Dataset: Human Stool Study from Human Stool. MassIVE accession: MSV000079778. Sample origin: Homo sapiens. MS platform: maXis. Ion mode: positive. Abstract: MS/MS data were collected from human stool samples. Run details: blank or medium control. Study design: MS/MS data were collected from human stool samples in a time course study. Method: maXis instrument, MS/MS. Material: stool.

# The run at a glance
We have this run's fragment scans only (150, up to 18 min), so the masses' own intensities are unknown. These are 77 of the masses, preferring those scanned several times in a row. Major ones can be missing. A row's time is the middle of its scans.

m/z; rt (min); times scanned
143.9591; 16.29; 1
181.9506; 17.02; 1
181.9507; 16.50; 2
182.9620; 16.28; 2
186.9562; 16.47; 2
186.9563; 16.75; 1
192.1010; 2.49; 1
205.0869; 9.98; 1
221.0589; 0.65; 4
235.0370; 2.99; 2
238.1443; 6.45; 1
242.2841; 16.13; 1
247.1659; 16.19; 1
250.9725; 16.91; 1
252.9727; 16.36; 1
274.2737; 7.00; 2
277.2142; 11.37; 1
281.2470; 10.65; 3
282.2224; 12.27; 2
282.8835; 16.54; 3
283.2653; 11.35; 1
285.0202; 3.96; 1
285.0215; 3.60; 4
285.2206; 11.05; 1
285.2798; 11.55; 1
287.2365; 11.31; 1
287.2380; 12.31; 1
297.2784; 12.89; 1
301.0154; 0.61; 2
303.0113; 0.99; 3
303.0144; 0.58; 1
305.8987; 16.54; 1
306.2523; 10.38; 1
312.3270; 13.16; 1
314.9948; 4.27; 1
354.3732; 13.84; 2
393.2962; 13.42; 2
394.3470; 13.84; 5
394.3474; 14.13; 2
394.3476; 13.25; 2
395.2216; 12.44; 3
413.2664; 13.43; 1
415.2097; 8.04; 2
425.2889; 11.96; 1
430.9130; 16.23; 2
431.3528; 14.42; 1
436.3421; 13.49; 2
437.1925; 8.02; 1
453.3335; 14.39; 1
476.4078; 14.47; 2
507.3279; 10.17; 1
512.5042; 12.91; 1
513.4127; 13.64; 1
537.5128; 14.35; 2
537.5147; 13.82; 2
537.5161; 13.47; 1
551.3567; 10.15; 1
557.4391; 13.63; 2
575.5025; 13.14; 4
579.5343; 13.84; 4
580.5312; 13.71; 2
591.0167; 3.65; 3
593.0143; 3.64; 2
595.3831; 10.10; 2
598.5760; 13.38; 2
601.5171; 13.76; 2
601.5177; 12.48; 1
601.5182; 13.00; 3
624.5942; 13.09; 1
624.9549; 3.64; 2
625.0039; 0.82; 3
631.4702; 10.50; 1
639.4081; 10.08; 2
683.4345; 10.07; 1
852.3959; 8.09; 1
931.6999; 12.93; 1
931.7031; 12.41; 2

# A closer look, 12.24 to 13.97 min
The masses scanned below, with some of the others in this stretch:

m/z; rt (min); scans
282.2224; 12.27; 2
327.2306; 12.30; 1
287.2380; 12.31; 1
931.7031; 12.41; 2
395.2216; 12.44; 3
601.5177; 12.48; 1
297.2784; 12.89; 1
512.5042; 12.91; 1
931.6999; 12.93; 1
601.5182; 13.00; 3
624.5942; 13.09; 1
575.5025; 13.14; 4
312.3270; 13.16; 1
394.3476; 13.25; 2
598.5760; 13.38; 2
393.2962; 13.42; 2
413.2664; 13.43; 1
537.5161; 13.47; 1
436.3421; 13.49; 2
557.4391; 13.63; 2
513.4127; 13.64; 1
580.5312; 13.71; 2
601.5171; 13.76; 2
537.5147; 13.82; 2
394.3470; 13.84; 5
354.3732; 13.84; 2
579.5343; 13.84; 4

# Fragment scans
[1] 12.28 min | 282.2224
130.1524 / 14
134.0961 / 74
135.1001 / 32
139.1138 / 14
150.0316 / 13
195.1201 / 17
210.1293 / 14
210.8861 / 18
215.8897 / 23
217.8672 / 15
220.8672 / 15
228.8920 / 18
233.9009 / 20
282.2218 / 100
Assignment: Best ion formula, uncertain: C20H28N+. A better scan would help confirm this. Some main peaks are unassigned, so the spectrum may be mixed.

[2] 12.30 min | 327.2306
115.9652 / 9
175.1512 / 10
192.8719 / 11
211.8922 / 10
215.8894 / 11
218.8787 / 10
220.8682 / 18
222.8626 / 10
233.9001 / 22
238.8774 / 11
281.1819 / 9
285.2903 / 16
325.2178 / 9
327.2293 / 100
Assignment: Best ion formula, uncertain: C20H32NaO2+. A better scan would help confirm this.

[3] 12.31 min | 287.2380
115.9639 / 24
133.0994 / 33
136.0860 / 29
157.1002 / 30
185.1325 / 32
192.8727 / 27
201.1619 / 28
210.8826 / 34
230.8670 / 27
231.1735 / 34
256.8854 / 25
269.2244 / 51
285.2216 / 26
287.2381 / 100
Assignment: Composition C20H31O+; not identified further. Some main peaks are unassigned, so the spectrum may be mixed.

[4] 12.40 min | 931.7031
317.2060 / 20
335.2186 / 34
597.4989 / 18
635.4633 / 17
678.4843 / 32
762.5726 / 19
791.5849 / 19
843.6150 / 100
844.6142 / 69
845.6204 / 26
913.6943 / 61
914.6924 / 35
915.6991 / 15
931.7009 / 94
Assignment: Best ion formula, uncertain: C57H96NaO8+.
Fragment ions:
- 931.7009 C57H96NaO8+ precursor
- 913.6943 C57H94NaO7+ (H2O lost)
- 843.6150 C52H84NaO7+ (C5H12O lost)
- 317.2060 C18H30NaO3+

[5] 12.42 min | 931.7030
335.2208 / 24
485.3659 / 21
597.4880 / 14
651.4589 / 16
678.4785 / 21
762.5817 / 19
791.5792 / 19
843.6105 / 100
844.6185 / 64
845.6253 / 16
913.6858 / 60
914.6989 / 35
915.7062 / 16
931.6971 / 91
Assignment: Best ion formula, uncertain: C57H96NaO8+.
Fragment ions:
- 931.6971 C57H96NaO8+ precursor
- 913.6858 C57H94NaO7+ (H2O lost)
- 843.6105 C52H84NaO7+ (C5H12O lost)

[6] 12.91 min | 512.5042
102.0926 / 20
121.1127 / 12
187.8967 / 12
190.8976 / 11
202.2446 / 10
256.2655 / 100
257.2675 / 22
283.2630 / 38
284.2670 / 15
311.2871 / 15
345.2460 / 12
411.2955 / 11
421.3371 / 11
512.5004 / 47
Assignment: Best ion formula, uncertain: C32H66NO3+.

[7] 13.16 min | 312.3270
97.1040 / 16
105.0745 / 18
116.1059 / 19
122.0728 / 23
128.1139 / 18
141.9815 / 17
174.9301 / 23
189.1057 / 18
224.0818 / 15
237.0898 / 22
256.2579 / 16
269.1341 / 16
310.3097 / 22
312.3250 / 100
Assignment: Best ion formula, uncertain: C20H42NO+. The call may need more than this one scan. Some main peaks are unassigned, so the spectrum may be mixed.

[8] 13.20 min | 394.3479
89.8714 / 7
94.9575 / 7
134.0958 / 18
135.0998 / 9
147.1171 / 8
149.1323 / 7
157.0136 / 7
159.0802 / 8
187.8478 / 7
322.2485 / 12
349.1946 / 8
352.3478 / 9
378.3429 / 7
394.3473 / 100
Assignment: Best ion formula, uncertain: C28H44N+. A better scan would help confirm this.

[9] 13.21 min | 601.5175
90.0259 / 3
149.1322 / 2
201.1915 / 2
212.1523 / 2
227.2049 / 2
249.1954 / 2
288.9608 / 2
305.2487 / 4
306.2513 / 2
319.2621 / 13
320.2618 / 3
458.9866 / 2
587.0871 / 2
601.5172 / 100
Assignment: Best ion formula, uncertain: C39H69O4+.

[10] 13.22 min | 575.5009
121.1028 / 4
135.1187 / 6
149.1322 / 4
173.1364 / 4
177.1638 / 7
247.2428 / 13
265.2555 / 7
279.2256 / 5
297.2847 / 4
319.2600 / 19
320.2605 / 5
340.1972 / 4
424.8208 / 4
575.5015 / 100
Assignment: Low-mass fragments fit 135.1187 C10H15+, 121.1028 C9H13+. No formula scored well. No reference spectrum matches.

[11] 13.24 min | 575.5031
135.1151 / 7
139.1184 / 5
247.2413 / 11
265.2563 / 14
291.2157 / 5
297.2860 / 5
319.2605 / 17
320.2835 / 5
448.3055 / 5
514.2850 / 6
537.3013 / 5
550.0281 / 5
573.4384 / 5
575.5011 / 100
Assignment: Best ion formula, uncertain: C37H67O4+.

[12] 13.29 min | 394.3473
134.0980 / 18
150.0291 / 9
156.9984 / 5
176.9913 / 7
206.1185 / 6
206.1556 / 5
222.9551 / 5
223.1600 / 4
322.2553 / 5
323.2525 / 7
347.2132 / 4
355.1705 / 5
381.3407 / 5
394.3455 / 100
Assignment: Best ion formula, uncertain: C28H44N+. A better scan would help confirm this.

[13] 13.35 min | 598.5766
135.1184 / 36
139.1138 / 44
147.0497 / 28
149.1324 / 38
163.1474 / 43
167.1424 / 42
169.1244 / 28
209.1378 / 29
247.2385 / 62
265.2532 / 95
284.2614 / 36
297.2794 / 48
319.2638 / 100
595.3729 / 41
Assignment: Best ion formula, uncertain: C37H76NO4+.

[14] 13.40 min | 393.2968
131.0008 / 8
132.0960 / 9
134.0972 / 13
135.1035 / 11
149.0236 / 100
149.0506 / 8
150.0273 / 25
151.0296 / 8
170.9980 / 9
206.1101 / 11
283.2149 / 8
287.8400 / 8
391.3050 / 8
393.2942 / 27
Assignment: Best ion formula, uncertain: C22H42NaO4+. A better scan would help confirm this.

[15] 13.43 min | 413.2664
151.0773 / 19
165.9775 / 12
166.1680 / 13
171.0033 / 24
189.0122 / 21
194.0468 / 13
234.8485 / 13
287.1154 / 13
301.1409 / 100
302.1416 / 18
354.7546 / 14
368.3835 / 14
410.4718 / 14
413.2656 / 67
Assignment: Tentatively Diisooctyl phthalate, CC(C)CCCCCOC(=O)c1ccccc1C(=O)OCCCCCC(C)C or a related isomer (C24H38O4, [M+Na]+).

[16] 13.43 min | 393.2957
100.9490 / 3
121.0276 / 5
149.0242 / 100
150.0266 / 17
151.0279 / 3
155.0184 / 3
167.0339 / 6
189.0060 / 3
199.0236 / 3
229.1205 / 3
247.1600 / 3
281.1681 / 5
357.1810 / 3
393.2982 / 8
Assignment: Best ion formula, uncertain: C22H42NaO4+. A better scan would help confirm this.

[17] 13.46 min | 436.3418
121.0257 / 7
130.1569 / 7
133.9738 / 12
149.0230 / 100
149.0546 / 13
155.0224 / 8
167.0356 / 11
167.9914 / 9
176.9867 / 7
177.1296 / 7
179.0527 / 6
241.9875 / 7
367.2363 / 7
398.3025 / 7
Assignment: Best ion formula, uncertain: C26H46NO4+. Estimated probability 0.84. Class: Benzene and substituted derivatives.
Fragment ions:
- 177.1296 C12H17O+
- 167.0356 C8H7O4+
- 149.0230 C8H5O3+

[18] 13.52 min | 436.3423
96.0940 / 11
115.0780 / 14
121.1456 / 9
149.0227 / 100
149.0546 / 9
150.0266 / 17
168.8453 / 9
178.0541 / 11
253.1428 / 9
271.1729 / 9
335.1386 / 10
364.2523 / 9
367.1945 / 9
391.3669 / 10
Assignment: Best ion formula, uncertain: C26H46NO4+. Estimated probability 0.60.
Candidates for C26H42O4 [M+NH4]+, with the chance of each:
- 14% Dinonyl phthalate, CCCCCCCCCOC(=O)c1ccccc1C(=O)OCCCCCCCCC
- 7% Octyl decyl phthalate, CCCCCCCCCCOC(=O)c1ccccc1C(=O)OCCCCCCCC
- 5% bis(2-ethylheptyl) benzene-1,2-dicarboxylate, CCCCCC(CC)COC(=O)c1ccccc1C(=O)OCC(CC)CCCCC
- 74% other
Fragment ions:
- 364.2523 C21H34NO4+ (C5H12 lost)
- 253.1428 C14H21O4+
- 149.0227 C8H5O3+

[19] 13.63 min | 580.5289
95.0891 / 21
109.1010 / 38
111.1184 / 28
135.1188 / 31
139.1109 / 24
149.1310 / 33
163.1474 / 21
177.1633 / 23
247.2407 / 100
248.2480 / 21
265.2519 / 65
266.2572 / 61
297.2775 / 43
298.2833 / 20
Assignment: Low-mass fragments fit 135.1188 C10H15+, 111.1184 C8H15+. No formula scored well. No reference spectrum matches.

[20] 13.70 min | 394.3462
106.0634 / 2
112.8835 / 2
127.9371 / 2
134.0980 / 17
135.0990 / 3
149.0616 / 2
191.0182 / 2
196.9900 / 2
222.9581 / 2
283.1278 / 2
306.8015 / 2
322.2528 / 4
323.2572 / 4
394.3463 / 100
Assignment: Tentatively DODPA, CC(C)(C)CC(C)(C)c1ccc(Nc2ccc(C(C)(C)CC(C)(C)C)cc2)cc1 or a related isomer (C28H43N, [M+H]+).

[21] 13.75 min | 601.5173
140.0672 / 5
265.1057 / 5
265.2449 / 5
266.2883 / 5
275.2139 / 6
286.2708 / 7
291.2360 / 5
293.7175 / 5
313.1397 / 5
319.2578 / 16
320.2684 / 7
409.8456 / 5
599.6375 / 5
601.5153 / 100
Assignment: No formula scored well. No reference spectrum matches.

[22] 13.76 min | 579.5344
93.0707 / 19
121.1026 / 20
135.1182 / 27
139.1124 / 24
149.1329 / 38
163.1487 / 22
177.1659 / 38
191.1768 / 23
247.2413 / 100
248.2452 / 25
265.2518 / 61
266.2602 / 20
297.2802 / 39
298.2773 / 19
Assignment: Best ion formula, uncertain: C37H71O4+. Estimated probability 0.61.
Fragment ions:
- 297.2802 C19H37O2+
- 265.2518 C18H33O+
- 247.2413 C18H31+
- 177.1659 C13H21+
- 163.1487 C12H19+
- 149.1329 C11H17+
- 139.1124 C9H15O+
- 135.1182 C10H15+
- 121.1026 C9H13+
- 93.0707 C7H9+

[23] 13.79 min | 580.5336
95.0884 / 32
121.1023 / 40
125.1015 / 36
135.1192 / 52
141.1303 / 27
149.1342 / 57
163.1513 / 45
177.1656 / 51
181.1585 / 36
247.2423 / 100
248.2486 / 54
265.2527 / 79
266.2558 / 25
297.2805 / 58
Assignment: Low-mass fragments fit 149.1342 C11H17+, 121.1023 C9H13+. No formula scored well. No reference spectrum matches.

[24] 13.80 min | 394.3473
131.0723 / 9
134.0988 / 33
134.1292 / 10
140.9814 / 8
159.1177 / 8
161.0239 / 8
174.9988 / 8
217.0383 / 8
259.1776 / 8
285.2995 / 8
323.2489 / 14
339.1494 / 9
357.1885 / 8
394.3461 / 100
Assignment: Best ion formula, uncertain: C28H44N+. A better scan would help confirm this.

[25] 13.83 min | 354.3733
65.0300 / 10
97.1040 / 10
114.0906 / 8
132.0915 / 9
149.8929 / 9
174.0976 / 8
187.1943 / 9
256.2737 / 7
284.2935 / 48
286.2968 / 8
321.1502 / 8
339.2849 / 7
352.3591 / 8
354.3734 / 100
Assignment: Best ion formula, uncertain: C23H48NO+.

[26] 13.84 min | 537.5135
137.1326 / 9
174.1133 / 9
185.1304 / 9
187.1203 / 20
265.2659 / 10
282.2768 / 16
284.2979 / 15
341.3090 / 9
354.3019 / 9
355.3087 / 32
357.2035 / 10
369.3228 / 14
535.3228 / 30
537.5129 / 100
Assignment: No formula scored well. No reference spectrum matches.

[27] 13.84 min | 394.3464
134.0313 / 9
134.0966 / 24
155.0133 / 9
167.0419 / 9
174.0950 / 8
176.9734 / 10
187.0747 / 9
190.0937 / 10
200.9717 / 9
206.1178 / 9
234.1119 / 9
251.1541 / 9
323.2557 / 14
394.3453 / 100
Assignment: Best ion formula, uncertain: C28H44N+. A better scan would help confirm this.

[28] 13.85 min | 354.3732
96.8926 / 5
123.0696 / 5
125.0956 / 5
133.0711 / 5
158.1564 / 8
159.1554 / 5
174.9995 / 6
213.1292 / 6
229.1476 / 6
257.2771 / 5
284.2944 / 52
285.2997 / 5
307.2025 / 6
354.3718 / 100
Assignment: Ion C23H48NO+, likely [M+H]+ of C23H47NO; structure open. Estimated probability 0.75.
Candidates for C23H47NO [M+H]+, with the chance of each:
- 18% N-(3-methylbutyl)octadecanamide, CCCCCCCCCCCCCCCCCC(=O)NCCC(C)C
- 12% amylamine-C18:0, CCCCCCCCCCCCCCCCCC(=O)NCCCCC
- 70% other
Fragment ions:
- 354.3718 C23H48NO+ precursor
- 284.2944 C18H38NO+ (C5H10 lost)
- 125.0956 C8H13O+

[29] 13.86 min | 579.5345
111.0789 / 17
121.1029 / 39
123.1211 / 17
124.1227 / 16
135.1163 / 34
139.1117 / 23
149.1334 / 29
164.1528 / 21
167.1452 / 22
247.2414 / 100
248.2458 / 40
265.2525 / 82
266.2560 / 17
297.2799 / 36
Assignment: Best ion formula, uncertain: C37H71O4+. Estimated probability 0.61.
Fragment ions:
- 297.2799 C19H37O2+
- 265.2525 C18H33O+
- 247.2414 C18H31+
- 149.1334 C11H17+
- 139.1117 C9H15O+
- 135.1163 C10H15+
- 121.1029 C9H13+
- 111.0789 C7H11O+

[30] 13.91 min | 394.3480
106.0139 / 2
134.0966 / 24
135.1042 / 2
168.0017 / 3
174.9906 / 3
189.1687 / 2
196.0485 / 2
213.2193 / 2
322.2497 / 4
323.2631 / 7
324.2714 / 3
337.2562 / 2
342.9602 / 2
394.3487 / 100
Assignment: Tentatively DODPA, CC(C)(C)CC(C)(C)c1ccc(Nc2ccc(C(C)(C)CC(C)(C)C)cc2)cc1 or a related isomer (C28H43N, [M+H]+). Estimated probability 0.58.
Candidates for C28H43N [M+H]+, with the chance of each:
- 21% DODPA, CC(C)(C)CC(C)(C)c1ccc(Nc2ccc(C(C)(C)CC(C)(C)C)cc2)cc1
- 79% other
Fragment ions:
- 394.3487 C28H44N+ precursor
- 324.2714 C23H34N+ (C5H10 lost)
- 322.2497 C23H32N+ (C5H12 lost)
- 134.0966 C9H12N+

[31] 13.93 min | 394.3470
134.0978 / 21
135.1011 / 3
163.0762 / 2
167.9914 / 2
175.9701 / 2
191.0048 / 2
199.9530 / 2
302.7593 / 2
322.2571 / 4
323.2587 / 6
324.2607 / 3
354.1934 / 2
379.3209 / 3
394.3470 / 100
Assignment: Tentatively DODPA, CC(C)(C)CC(C)(C)c1ccc(Nc2ccc(C(C)(C)CC(C)(C)C)cc2)cc1 or a related isomer (C28H43N, [M+H]+). Estimated probability 0.58.
Candidates for C28H43N [M+H]+, with the chance of each:
- 34% DODPA, CC(C)(C)CC(C)(C)c1ccc(Nc2ccc(C(C)(C)CC(C)(C)C)cc2)cc1
- 66% other
Fragment ions:
- 394.3470 C28H44N+ precursor
- 134.0978 C9H12N+

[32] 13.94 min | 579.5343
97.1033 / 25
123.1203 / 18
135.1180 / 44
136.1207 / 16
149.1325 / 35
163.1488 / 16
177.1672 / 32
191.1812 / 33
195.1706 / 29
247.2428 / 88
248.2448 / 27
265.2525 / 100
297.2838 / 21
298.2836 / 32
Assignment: Best ion formula, uncertain: C37H71O4+. Estimated probability 0.66.
Fragment ions:
- 265.2525 C18H33O+
- 247.2428 C18H31+
- 191.1812 C14H23+
- 163.1488 C12H19+
- 149.1325 C11H17+
- 135.1180 C10H15+

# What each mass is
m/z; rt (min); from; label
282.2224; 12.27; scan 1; tentatively C20H28N+ (the spectrum may be mixed)
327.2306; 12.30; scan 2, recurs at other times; tentatively C20H32NaO2+ (perhaps background, or a peak's tail)
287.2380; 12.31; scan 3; probably C20H31O+ (the spectrum may be mixed)
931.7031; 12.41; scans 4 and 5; tentatively C57H96NaO8+
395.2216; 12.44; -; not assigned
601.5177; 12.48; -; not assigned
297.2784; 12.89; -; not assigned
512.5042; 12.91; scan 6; tentatively C32H66NO3+
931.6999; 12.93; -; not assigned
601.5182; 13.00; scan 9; tentatively C39H69O4+
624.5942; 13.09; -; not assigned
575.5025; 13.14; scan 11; tentatively C37H67O4+
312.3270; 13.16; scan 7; tentatively C20H42NO+ (the spectrum may be mixed)
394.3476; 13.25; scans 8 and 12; tentatively C28H44N+
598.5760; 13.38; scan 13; tentatively C37H76NO4+
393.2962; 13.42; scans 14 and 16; tentatively C22H42NaO4+
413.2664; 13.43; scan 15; tentatively Diisooctyl phthalate or an isomer, C24H38O4 [M+Na]+, usually a lab contaminant
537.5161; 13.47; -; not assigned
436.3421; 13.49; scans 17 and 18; tentatively C26H46NO4+
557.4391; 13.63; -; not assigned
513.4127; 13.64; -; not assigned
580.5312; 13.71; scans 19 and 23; not assigned
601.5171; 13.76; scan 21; not assigned
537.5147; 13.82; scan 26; not assigned
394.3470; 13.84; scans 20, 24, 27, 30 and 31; tentatively DODPA or an isomer, C28H43N [M+H]+, usually a lab contaminant
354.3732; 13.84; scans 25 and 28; probably C23H47NO [M+H]+
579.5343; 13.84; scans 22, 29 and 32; tentatively C37H71O4+